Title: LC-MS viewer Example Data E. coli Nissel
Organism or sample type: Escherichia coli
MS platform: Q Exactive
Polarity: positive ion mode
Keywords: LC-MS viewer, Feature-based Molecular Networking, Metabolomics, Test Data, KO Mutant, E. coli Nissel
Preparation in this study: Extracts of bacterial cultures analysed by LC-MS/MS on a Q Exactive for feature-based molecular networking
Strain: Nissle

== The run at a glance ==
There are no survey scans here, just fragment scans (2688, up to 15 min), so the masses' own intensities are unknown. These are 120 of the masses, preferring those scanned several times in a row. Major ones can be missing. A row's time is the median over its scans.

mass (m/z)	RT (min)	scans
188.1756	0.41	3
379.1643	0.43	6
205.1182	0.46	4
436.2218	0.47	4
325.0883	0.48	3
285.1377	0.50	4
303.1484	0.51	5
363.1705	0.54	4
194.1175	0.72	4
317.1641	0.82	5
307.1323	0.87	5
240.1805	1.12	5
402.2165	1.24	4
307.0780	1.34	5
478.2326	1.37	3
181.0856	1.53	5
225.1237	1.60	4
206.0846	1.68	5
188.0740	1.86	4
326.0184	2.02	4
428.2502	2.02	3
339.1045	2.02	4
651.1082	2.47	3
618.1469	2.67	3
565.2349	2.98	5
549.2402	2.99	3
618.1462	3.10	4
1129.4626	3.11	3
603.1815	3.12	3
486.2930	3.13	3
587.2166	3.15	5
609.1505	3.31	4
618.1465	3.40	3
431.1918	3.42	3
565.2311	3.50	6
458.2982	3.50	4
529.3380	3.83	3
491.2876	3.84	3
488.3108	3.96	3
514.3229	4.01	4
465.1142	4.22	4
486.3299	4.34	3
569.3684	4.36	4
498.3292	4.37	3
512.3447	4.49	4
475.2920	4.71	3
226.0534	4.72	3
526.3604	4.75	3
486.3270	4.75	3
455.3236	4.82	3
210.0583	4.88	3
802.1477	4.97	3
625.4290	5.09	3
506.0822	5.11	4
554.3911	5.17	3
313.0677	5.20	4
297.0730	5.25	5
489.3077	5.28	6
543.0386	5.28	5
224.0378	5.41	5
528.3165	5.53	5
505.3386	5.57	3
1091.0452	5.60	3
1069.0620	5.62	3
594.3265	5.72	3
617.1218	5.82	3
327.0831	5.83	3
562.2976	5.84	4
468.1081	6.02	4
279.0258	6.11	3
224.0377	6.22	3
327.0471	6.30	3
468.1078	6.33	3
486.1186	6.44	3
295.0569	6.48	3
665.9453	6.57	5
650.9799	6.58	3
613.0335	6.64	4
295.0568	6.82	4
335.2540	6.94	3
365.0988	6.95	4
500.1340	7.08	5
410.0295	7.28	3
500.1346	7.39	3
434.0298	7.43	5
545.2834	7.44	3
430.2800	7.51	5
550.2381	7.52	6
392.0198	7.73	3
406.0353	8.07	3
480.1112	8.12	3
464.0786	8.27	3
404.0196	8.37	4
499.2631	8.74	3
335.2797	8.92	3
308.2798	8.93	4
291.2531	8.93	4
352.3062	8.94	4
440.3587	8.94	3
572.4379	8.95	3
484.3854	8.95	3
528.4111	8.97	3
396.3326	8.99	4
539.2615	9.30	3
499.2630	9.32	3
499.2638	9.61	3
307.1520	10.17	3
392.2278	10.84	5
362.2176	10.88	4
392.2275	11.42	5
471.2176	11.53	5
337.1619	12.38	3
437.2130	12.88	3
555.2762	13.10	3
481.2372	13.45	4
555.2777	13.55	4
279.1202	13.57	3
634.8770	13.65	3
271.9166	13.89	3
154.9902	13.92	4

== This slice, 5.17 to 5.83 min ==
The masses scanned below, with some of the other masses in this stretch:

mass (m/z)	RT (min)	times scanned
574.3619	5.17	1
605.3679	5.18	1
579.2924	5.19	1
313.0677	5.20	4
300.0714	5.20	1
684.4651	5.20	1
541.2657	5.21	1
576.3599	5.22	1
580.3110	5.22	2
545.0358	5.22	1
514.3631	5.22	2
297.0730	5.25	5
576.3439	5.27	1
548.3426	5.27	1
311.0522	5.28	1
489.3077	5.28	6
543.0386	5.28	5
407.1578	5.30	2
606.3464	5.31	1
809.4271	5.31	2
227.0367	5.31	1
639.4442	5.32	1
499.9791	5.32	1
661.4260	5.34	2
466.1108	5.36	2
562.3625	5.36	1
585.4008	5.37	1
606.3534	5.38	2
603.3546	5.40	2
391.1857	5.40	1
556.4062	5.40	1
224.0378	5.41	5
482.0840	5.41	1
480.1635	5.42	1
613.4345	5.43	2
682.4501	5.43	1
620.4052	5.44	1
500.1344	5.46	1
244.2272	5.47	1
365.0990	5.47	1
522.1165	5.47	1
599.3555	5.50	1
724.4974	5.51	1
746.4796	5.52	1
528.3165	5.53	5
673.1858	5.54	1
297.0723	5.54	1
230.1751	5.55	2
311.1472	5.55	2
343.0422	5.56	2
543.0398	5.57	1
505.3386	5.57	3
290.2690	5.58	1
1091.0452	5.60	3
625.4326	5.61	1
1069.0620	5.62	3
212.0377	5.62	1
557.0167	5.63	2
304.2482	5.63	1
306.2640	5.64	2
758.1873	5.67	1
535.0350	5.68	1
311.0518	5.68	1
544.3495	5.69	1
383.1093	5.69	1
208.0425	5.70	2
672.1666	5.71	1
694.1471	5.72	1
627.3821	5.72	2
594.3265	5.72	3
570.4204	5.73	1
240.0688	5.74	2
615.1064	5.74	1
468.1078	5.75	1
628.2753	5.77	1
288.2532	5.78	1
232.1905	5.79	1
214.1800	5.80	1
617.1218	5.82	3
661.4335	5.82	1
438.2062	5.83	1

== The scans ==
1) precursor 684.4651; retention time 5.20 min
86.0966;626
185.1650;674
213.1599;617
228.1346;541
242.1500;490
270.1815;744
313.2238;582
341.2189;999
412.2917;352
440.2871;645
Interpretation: C33H62N7O8+; most likely C33H61N7O8 as [M+H]+. No structure assigned.
Peak formulas, by exact mass:
  86.0966: C5H12N+
  185.1650: C10H21N2O+
  213.1599: C11H21N2O2+
  228.1346: C10H18N3O3+
  242.1500: C11H20N3O3+
  270.1815: C13H24N3O3+
  313.2238: C15H29N4O3+
  341.2189: C16H29N4O4+
  440.2871: C21H38N5O5+

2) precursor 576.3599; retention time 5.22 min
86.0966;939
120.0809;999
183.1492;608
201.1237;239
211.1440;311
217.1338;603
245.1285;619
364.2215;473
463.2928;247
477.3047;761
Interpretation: Fragments with one fitting formula: 120.0809 C8H10N+, 86.0966 C5H12N+.

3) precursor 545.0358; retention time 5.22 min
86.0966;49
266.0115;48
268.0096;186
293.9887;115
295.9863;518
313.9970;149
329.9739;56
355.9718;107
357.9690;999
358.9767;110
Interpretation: Likely inorganic or metal-containing ion.

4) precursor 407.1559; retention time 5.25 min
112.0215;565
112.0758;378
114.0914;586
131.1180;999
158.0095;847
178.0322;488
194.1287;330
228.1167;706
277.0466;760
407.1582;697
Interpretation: Fragments with one fitting formula: 131.1180 C6H15N2O+, 114.0914 C6H12NO+, 112.0758 C6H10NO+.

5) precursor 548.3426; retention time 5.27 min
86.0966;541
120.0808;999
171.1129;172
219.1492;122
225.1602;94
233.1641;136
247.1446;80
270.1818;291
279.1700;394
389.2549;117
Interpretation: Fragments with one fitting formula: 171.1129 C8H15N2O2+, 120.0808 C8H10N+, 86.0966 C5H12N+.

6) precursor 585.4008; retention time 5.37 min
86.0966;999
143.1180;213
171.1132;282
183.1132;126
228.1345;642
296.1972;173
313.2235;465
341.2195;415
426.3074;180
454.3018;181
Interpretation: Fragments with one fitting formula: 171.1132 C8H15N2O2+, 143.1180 C7H15N2O+, 86.0966 C5H12N+.

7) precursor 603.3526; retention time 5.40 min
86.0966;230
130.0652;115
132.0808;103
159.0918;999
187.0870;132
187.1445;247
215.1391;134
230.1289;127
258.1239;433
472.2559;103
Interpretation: C30H47N6O7+; most likely C30H46N6O7 as [M+H]+. No structure assigned.
Peak formulas, by exact mass:
  86.0966: C5H12N+
  130.0652: C9H8N+
  132.0808: C9H10N+
  159.0918: C10H11N2+
  187.0870: C11H11N2O+
  187.1445: C9H19N2O2+
  215.1391: C10H19N2O3+
  230.1289: C13H16N3O+
  258.1239: C14H16N3O2+
  472.2559: C24H34N5O5+

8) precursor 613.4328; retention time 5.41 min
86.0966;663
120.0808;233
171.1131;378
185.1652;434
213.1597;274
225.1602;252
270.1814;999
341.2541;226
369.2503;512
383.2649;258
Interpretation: Fragments with one fitting formula: 171.1131 C8H15N2O2+, 120.0808 C8H10N+, 86.0966 C5H12N+. Tentative formulas, best first: C35H57N4O5+ 0.15.

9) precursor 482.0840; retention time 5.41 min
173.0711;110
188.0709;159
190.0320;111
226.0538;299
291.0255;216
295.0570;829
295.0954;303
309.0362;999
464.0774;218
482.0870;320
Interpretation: Tentative formulas, best first: C17H21N3NaO10S+ 0.19; C23H20N3O5S2+ 0.13.

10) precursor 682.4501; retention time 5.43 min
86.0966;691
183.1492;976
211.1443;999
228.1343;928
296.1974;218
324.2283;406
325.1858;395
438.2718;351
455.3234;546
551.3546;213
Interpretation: C33H60N7O8+; most likely C33H59N7O8 as [M+H]+. No structure assigned.
Peak formulas, by exact mass:
  86.0966: C5H12N+
  183.1492: C10H19N2O+
  211.1443: C11H19N2O2+
  228.1343: C10H18N3O3+
  296.1974: C15H26N3O3+
  324.2283: C17H30N3O3+
  438.2718: C21H36N5O5+
  455.3234: C23H43N4O5+
  551.3546: C27H47N6O6+

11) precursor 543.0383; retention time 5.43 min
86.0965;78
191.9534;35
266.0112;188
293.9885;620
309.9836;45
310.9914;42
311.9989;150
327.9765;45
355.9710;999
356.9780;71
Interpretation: Likely inorganic or metal-containing ion.

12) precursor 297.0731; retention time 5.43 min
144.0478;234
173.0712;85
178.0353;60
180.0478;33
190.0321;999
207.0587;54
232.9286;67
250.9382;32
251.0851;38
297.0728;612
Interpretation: [M+H]+ of C13H16N2O2S2, probably OCC1CSC(C2CSC(c3ccccc3O)=N2)N1. Class: Phenols.
Peak formulas, by exact mass:
  144.0478: C6H10NOS+
  173.0712: C10H9N2O+
  178.0353: C6H12NOS2+
  190.0321: C10H8NOS+
  207.0587: C10H11N2OS+ loss of C3H6OS
  297.0728: C13H17N2O2S2+ precursor
Ranked candidates for C13H16N2O2S2 [M+H]+:
  0.78 OCC1CSC(C2CSC(c3ccccc3O)=N2)N1
  0.22 not listed

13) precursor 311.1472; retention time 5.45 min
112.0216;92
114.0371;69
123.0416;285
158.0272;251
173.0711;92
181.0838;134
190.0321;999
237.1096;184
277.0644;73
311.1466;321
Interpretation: Ion formula probably C14H24NaO6+. A better scan would help confirm this.

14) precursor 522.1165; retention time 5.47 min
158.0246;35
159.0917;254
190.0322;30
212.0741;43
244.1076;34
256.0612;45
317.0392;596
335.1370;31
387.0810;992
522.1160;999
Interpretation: C21H29N3NaO5S3+; most likely C21H29N3O5S3 as [M+Na]+. No structure assigned. Class: Carboxylic acids and derivatives.
Peak formulas, by exact mass:
  159.0917: C10H11N2+
  212.0741: C10H14NO2S+
  317.0392: C13H14N2NaO2S2+
  387.0810: C17H20N2NaO3S2+
  522.1160: C21H29N3NaO5S3+ precursor

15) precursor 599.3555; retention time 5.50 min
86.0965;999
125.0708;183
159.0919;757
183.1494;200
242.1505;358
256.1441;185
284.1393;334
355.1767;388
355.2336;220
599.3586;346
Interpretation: Ion formula probably C31H47N6O6+.
Peak formulas, by exact mass:
  86.0965: C5H12N+
  125.0708: C6H9N2O+
  159.0919: C10H11N2+
  183.1494: C10H19N2O+
  242.1505: C11H20N3O3+
  256.1441: C15H18N3O+
  284.1393: C16H18N3O2+
  355.1767: C19H23N4O3+
  355.2336: C17H31N4O4+
  599.3586: C31H47N6O6+ precursor
Ranked candidates for C31H46N6O6 [M+H]+:
  0.06 CCC(C)C(NC(=O)C(C)NC(=O)C1CCCN1C(=O)C(N)Cc1c[nH]c2ccccc12)C(=O)NC(CC(C)C)C(=O)O
  0.04 CCC(C)C(N)C(=O)N1CCCC1C(=O)NC(Cc1c[nH]c2ccccc12)C(=O)NC(CC(C)C)C(=O)NC(C)C(=O)O (in silico)
  0.90 not listed

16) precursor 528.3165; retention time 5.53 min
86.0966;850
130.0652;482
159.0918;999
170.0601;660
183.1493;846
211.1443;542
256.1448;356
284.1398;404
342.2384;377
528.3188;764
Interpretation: C28H42N5O5+; most likely C28H41N5O5 as [M+H]+. No structure assigned. A better scan would help confirm this.
Peak formulas, by exact mass:
  86.0966: C5H12N+
  130.0652: C9H8N+
  159.0918: C10H11N2+
  170.0601: C11H8NO+
  183.1493: C10H19N2O+
  211.1443: C11H19N2O2+
  256.1448: C15H18N3O+
  284.1398: C16H18N3O2+
  342.2384: C17H32N3O4+
  528.3188: C28H42N5O5+ precursor

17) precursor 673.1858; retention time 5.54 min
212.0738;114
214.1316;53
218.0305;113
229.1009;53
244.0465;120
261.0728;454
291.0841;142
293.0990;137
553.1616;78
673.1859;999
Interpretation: Unknown.

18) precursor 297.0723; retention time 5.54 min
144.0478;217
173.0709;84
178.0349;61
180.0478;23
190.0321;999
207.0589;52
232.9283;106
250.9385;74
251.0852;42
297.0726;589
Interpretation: [M+H]+ of C13H16N2O2S2, probably OCC1CSC(C2CSC(c3ccccc3O)=N2)N1. Class: Phenols.
Peak formulas, by exact mass:
  144.0478: C6H10NOS+
  173.0709: C10H9N2O+
  178.0349: C6H12NOS2+
  190.0321: C10H8NOS+
  207.0589: C10H11N2OS+ loss of C3H6OS
  251.0852: C12H15N2O2S+ loss of CH2S
  297.0726: C13H17N2O2S2+ precursor
Ranked candidates for C13H16N2O2S2 [M+H]+:
  0.77 OCC1CSC(C2CSC(c3ccccc3O)=N2)N1
  0.23 not listed

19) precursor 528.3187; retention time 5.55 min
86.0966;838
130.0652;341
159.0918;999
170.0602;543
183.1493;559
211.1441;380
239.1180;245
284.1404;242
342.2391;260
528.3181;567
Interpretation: C28H42N5O5+; most likely C28H41N5O5 as [M+H]+. No structure assigned. A better scan would help confirm this.
Peak formulas, by exact mass:
  86.0966: C5H12N+
  130.0652: C9H8N+
  159.0918: C10H11N2+
  170.0602: C11H8NO+
  183.1493: C10H19N2O+
  211.1441: C11H19N2O2+
  239.1180: C15H15N2O+
  284.1404: C16H18N3O2+
  342.2391: C17H32N3O4+
  528.3181: C28H42N5O5+ precursor

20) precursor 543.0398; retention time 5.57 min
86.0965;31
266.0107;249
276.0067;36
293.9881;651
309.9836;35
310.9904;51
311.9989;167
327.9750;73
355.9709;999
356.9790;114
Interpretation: Likely inorganic or metal-containing ion.

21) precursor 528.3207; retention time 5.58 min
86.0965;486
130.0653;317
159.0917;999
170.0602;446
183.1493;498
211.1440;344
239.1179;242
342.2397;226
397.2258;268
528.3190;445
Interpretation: C28H42N5O5+; most likely C28H41N5O5 as [M+H]+. No structure assigned. A better scan would help confirm this.
Peak formulas, by exact mass:
  86.0965: C5H12N+
  130.0653: C9H8N+
  159.0917: C10H11N2+
  170.0602: C11H8NO+
  183.1493: C10H19N2O+
  211.1440: C11H19N2O2+
  239.1179: C15H15N2O+
  342.2397: C17H32N3O4+
  528.3190: C28H42N5O5+ precursor

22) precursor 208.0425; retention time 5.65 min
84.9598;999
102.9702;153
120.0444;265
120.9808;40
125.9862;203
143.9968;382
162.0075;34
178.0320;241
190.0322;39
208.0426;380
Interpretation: The ion is C10H10NO2S+. A better scan would help confirm this. Much of the strong signal is not assigned to this ion.

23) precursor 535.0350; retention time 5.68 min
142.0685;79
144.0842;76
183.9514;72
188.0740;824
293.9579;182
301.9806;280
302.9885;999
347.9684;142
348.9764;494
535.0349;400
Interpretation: Tentative formulas, best first: C14H19N2O18S+ 0.25.

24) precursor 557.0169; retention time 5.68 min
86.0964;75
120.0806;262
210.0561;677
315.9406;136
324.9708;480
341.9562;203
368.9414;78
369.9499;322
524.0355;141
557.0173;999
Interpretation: Likely inorganic or metal-containing ion.

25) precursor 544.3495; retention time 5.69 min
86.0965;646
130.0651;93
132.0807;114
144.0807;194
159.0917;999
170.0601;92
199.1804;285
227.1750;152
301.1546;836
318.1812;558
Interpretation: C29H46N5O5+; most likely C29H45N5O5 as [M+H]+. No structure assigned.
Peak formulas, by exact mass:
  86.0965: C5H12N+
  130.0651: C9H8N+
  132.0807: C9H10N+
  144.0807: C10H10N+
  159.0917: C10H11N2+
  170.0601: C11H8NO+
  199.1804: C11H23N2O+
  227.1750: C12H23N2O2+
  301.1546: C17H21N2O3+
  318.1812: C17H24N3O3+

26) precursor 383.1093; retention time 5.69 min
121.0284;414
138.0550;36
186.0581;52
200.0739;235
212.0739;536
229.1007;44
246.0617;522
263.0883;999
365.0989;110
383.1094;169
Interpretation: C17H23N2O4S2+; most likely C17H22N2O4S2 as [M+H]+. No structure assigned.
Peak formulas, by exact mass:
  121.0284: C7H5O2+
  186.0581: C8H12NO2S+
  200.0739: C9H14NO2S+
  212.0739: C10H14NO2S+
  229.1007: C10H17N2O2S+
  246.0617: C10H16NO2S2+
  263.0883: C10H19N2O2S2+
  365.0989: C17H21N2O3S2+ loss of H2O
  383.1094: C17H23N2O4S2+ precursor

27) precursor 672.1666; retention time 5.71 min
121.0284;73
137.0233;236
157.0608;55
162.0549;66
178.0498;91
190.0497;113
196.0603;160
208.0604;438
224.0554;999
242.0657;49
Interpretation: C30H30N3O15+; most likely C30H29N3O15 as [M+H]+. No structure assigned.
Peak formulas, by exact mass:
  121.0284: C7H5O2+
  137.0233: C7H5O3+
  157.0608: C6H9N2O3+
  162.0549: C9H8NO2+
  178.0498: C9H8NO3+
  190.0497: C10H8NO3+
  196.0603: C9H10NO4+
  208.0604: C10H10NO4+
  224.0554: C10H10NO5+
  242.0657: C10H12NO6+
Ranked candidates for C30H29N3O15 [M+H]+:
  0.10 O=C(NC1COC(=O)C(NC(=O)c2cccc(O)c2O)COC(=O)C(NC(O)c2cccc(O)c2O)COC1=O)c1cccc(O)c1O
  0.06 O=C(NC(CO)C(=O)OCC(NC(=O)c1cccc(O)c1O)C(=O)OCC(NC(=O)c1cccc(O)c1O)C(=O)O)c1ccccc1O (in silico)
  0.04 O=C(NC(COC(=O)C(CO)NC(=O)c1cccc(O)c1O)C(=O)OCC(NC(=O)c1cccc(O)c1O)C(=O)O)c1ccccc1O (in silico)
  0.80 not listed

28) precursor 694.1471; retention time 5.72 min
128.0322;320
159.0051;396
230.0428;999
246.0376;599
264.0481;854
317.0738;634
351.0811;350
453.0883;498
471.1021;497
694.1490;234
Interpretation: Appears at about the same time as scan 27, and the two masses fit one molecule, C30H29N3O15, as [M+H]+ there and [M+Na]+ here. So this ion is probably C30H29N3NaO15+.
Peak formulas, by exact mass:
  128.0322: C3H7NNaO3+
  159.0051: C7H4NaO3+
  230.0428: C10H9NNaO4+
  246.0376: C10H9NNaO5+
  264.0481: C10H11NNaO6+
  317.0738: C13H14N2NaO6+
  453.0883: C16H21O15+
  694.1490: C30H29N3NaO15+ precursor

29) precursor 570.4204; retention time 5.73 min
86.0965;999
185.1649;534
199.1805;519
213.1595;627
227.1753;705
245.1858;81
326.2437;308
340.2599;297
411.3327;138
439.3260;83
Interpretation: C29H56N5O6+; most likely C29H55N5O6 as [M+H]+. No structure assigned. Class: Carboxylic acids and derivatives.
Peak formulas, by exact mass:
  86.0965: C5H12N+
  185.1649: C10H21N2O+
  199.1805: C11H23N2O+
  213.1595: C11H21N2O2+
  227.1753: C12H23N2O2+
  245.1858: C12H25N2O3+
  326.2437: C17H32N3O3+
  340.2599: C18H34N3O3+
  411.3327: C22H43N4O3+
  439.3260: C23H43N4O4+

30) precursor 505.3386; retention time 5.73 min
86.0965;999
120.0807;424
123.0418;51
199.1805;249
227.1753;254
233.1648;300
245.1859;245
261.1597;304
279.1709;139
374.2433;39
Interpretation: [M+H]+ of C27H44N4O5; a weak lead is CC(C)CC(N)C(=O)NC(CC(C)C)C(=O)NC(CC(C)C)C(=O)NC(Cc1ccccc1)C(=O)O or something close to it. Class: Polypeptides.
Peak formulas, by exact mass:
  86.0965: C5H12N+
  120.0807: C8H10N+
  199.1805: C11H23N2O+
  227.1753: C12H23N2O2+
  233.1648: C14H21N2O+
  245.1859: C12H25N2O3+
  261.1597: C15H21N2O2+
  279.1709: C15H23N2O3+
Ranked candidates for C27H44N4O5 [M+H]+:
  0.16 CC(C)CC(N)C(=O)NC(CC(C)C)C(=O)NC(CC(C)C)C(=O)NC(Cc1ccccc1)C(=O)O
  0.06 CCC(C)C(N)C(=O)NC(C(=O)NC(C(=O)NC(Cc1ccccc1)C(=O)O)C(C)CC)C(C)CC
  0.78 not listed

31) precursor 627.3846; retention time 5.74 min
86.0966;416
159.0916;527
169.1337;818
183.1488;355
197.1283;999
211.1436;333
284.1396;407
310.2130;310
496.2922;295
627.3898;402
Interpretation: Fragments with one fitting formula: 169.1337 C9H17N2O+, 159.0916 C10H11N2+, 86.0966 C5H12N+.

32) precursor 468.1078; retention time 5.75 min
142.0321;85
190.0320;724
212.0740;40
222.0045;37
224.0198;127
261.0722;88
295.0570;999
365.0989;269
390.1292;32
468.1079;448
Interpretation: C20H26N3O4S3+; most likely C20H25N3O4S3 as [M+H]+. No structure assigned. Class: Carboxylic acids and derivatives.
Peak formulas, by exact mass:
  142.0321: C6H8NOS+
  190.0320: C10H8NOS+
  212.0740: C10H14NO2S+
  224.0198: C10H10NOS2+
  295.0570: C13H15N2O2S2+
  365.0989: C17H21N2O3S2+
  468.1079: C20H26N3O4S3+ precursor
Ranked candidates for C20H25N3O4S3 [M+H]+:
  0.13 CC(C)(C1=NC(C(=O)O)CS1)C(O)C1CSC(C2CSC(c3ccccc3O)=N2)N1 (in silico)
  0.06 CC(C1=NC(C)(C(=O)O)CS1)C(O)C1CSC(C2CSC(c3ccccc3O)=N2)N1 (in silico)
  0.04 COC(=O)C1(C)CSC(CC(O)C2CSC(C3CSC(c4ccccc4O)=N3)N2)=N1 (in silico)
  0.77 not listed

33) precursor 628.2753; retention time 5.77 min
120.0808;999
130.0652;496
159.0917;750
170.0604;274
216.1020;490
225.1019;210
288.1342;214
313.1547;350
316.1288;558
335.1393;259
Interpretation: C34H38N5O7+; most likely C34H37N5O7 as [M+H]+. No structure assigned.
Peak formulas, by exact mass:
  120.0808: C8H10N+
  130.0652: C9H8N+
  159.0917: C10H11N2+
  170.0604: C11H8NO+
  216.1020: C13H14NO2+
  225.1019: C14H13N2O+
  288.1342: C15H18N3O3+
  313.1547: C18H21N2O3+
  316.1288: C16H18N3O4+
  335.1393: C20H19N2O3+

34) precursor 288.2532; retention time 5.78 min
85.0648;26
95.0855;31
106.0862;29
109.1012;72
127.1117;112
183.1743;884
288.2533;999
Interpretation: The ion is C16H34NO3+.
Peak formulas, by exact mass:
  109.1012: C8H13+
  127.1117: C8H15O+
  183.1743: C12H23O+
  288.2533: C16H34NO3+ precursor

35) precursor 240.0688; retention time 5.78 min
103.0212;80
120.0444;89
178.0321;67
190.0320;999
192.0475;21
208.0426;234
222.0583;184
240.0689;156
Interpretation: C11H14NO3S+; most likely C11H13NO3S as [M+H]+. No structure assigned.
Peak formulas, by exact mass:
  103.0212: C4H7OS+
  120.0444: C7H6NO+
  178.0321: C9H8NOS+ loss of C2H6O2
  190.0320: C10H8NOS+
  208.0426: C10H10NO2S+ loss of CH4O
  222.0583: C11H12NO2S+ loss of H2O
  240.0689: C11H14NO3S+ precursor
Ranked candidates for C11H13NO3S [M+H]+:
  0.09 COC(O)C1CSC(c2ccccc2O)=N1 (in silico)
  0.04 COCC1(O)CSC(c2ccccc2O)=N1 (in silico)
  0.03 COC1(CO)CSC(c2ccccc2O)=N1 (in silico)
  0.03 COC1SC(c2ccccc2O)=NC1CO (in silico)
  0.81 not listed

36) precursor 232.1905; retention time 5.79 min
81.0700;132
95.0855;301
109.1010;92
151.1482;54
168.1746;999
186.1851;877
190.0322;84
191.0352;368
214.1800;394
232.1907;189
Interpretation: C12H26NO3+; most likely C12H25NO3 as [M+H]+. No structure assigned. Class: Carboxylic acids and derivatives.
Peak formulas, by exact mass:
  81.0700: C6H9+
  95.0855: C7H11+
  109.1010: C8H13+
  151.1482: C11H19+
  168.1746: C11H22N+ loss of CH2O2 + H2O
  186.1851: C11H24NO+ loss of CH2O2
  214.1800: C12H24NO2+ loss of H2O
  232.1907: C12H26NO3+ precursor

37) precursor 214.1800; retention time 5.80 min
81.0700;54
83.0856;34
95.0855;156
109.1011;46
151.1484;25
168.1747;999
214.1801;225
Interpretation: Elutes with scan 36, and the two masses fit one molecule, C12H25NO3, as [M+H]+ there and [M+H-H2O]+ here. So this ion is probably C12H24NO2+.
Peak formulas, by exact mass:
  81.0700: C6H9+
  95.0855: C7H11+
  109.1011: C8H13+
  168.1747: C11H22N+ loss of CH2O2
  214.1801: C12H24NO2+ precursor

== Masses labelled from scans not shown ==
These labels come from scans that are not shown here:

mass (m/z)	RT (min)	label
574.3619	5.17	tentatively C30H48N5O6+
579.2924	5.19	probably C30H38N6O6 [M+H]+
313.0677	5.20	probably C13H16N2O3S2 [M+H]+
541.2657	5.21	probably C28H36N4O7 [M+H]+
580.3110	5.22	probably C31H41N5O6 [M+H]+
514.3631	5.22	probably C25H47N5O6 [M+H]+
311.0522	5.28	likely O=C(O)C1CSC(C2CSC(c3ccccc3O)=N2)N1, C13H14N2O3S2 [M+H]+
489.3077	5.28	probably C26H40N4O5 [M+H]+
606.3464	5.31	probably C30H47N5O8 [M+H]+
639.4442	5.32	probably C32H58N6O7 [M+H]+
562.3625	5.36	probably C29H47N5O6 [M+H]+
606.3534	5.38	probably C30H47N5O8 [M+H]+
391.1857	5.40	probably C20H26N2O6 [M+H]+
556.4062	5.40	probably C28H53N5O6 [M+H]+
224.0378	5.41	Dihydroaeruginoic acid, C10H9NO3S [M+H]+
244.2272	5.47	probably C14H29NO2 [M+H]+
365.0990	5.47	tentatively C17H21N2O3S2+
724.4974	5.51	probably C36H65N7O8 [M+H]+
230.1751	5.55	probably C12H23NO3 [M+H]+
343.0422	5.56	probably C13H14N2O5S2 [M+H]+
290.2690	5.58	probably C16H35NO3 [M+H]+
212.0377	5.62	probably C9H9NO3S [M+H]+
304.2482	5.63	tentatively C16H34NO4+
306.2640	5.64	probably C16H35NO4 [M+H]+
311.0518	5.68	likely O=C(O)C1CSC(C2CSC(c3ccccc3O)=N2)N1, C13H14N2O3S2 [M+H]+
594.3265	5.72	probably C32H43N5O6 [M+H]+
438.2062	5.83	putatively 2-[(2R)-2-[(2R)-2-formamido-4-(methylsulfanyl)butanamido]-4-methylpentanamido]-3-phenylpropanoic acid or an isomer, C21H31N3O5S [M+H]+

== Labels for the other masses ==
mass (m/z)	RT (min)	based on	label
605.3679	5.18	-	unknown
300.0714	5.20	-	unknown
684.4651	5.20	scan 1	probably C33H61N7O8 [M+H]+
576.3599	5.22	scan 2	unknown
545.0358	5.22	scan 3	probably an inorganic or metal-containing ion
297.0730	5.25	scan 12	likely OCC1CSC(C2CSC(c3ccccc3O)=N2)N1, C13H16N2O2S2 [M+H]+
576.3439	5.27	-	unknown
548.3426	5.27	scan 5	unknown
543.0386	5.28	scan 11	probably an inorganic or metal-containing ion
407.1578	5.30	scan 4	unknown
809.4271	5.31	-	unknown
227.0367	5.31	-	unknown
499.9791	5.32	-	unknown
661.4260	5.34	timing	probably [M+Na]+ of the molecule that gives 639.4442 (C32H58N6O7)
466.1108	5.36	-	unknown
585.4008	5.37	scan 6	unknown
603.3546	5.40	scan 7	probably C30H46N6O7 [M+H]+
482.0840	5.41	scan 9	unknown
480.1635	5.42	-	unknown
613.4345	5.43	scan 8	unknown
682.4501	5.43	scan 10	probably C33H59N7O8 [M+H]+
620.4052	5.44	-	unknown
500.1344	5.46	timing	probably [M+H]+ of the molecule that gives 522.1165 (C21H29N3O5S3)
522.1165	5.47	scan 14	probably C21H29N3O5S3 [M+Na]+
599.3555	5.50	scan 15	tentatively C31H47N6O6+
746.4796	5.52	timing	probably [M+Na]+ of the molecule that gives 724.4974 (C36H65N7O8)
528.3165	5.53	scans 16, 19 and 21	probably C28H41N5O5 [M+H]+
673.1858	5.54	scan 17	unknown
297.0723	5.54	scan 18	likely OCC1CSC(C2CSC(c3ccccc3O)=N2)N1, C13H16N2O2S2 [M+H]+
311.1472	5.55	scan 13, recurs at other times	tentatively C14H24NaO6+ (perhaps background, or a peak's tail)
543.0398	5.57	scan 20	probably an inorganic or metal-containing ion
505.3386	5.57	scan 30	tentatively CC(C)CC(N)C(=O)NC(CC(C)C)C(=O)NC(CC(C)C)C(=O)NC(Cc1ccccc1)C(=O)O or an isomer, C27H44N4O5 [M+H]+
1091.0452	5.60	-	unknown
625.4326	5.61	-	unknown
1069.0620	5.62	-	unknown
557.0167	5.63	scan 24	probably an inorganic or metal-containing ion
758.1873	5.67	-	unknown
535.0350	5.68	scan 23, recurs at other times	unknown (perhaps background, or a peak's tail)
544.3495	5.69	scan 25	probably C29H45N5O5 [M+H]+
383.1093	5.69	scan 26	probably C17H22N2O4S2 [M+H]+
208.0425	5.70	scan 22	probably C10H10NO2S+ (the spectrum may be mixed)
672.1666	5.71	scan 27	probably C30H29N3O15 [M+H]+
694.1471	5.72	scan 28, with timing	probably [M+Na]+ of the molecule that gives 672.1666 (C30H29N3O15)
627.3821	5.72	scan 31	unknown
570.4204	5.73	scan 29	probably C29H55N5O6 [M+H]+
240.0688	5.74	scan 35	probably C11H13NO3S [M+H]+
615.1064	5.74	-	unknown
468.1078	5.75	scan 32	probably C20H25N3O4S3 [M+H]+
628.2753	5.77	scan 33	probably C34H37N5O7 [M+H]+
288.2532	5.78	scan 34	C16H34NO3+
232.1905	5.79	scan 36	probably C12H25NO3 [M+H]+
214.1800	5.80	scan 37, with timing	probably [M+H-H2O]+ of the molecule that gives 232.1905 (C12H25NO3)
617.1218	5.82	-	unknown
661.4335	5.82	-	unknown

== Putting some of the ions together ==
- At 5.32 min, 2 masses probably come from one molecule, C32H58N6O7: 639.4442 [M+H]+ and 661.4260 [M+Na]+.
- At 5.47 min, 2 masses probably come from one molecule, C21H29N3O5S3: 522.1165 [M+Na]+ and 500.1344 [M+H]+.
- At 5.51 min, 2 masses probably come from one molecule, C36H65N7O8: 724.4974 [M+H]+ and 746.4796 [M+Na]+.
- At 5.71 min, 2 masses probably come from one molecule, C30H29N3O15: 672.1666 [M+H]+ and 694.1471 [M+Na]+.
- At 5.79 min, 2 masses probably come from one molecule, C12H25NO3: 232.1905 [M+H]+ and 214.1800 [M+H-H2O]+.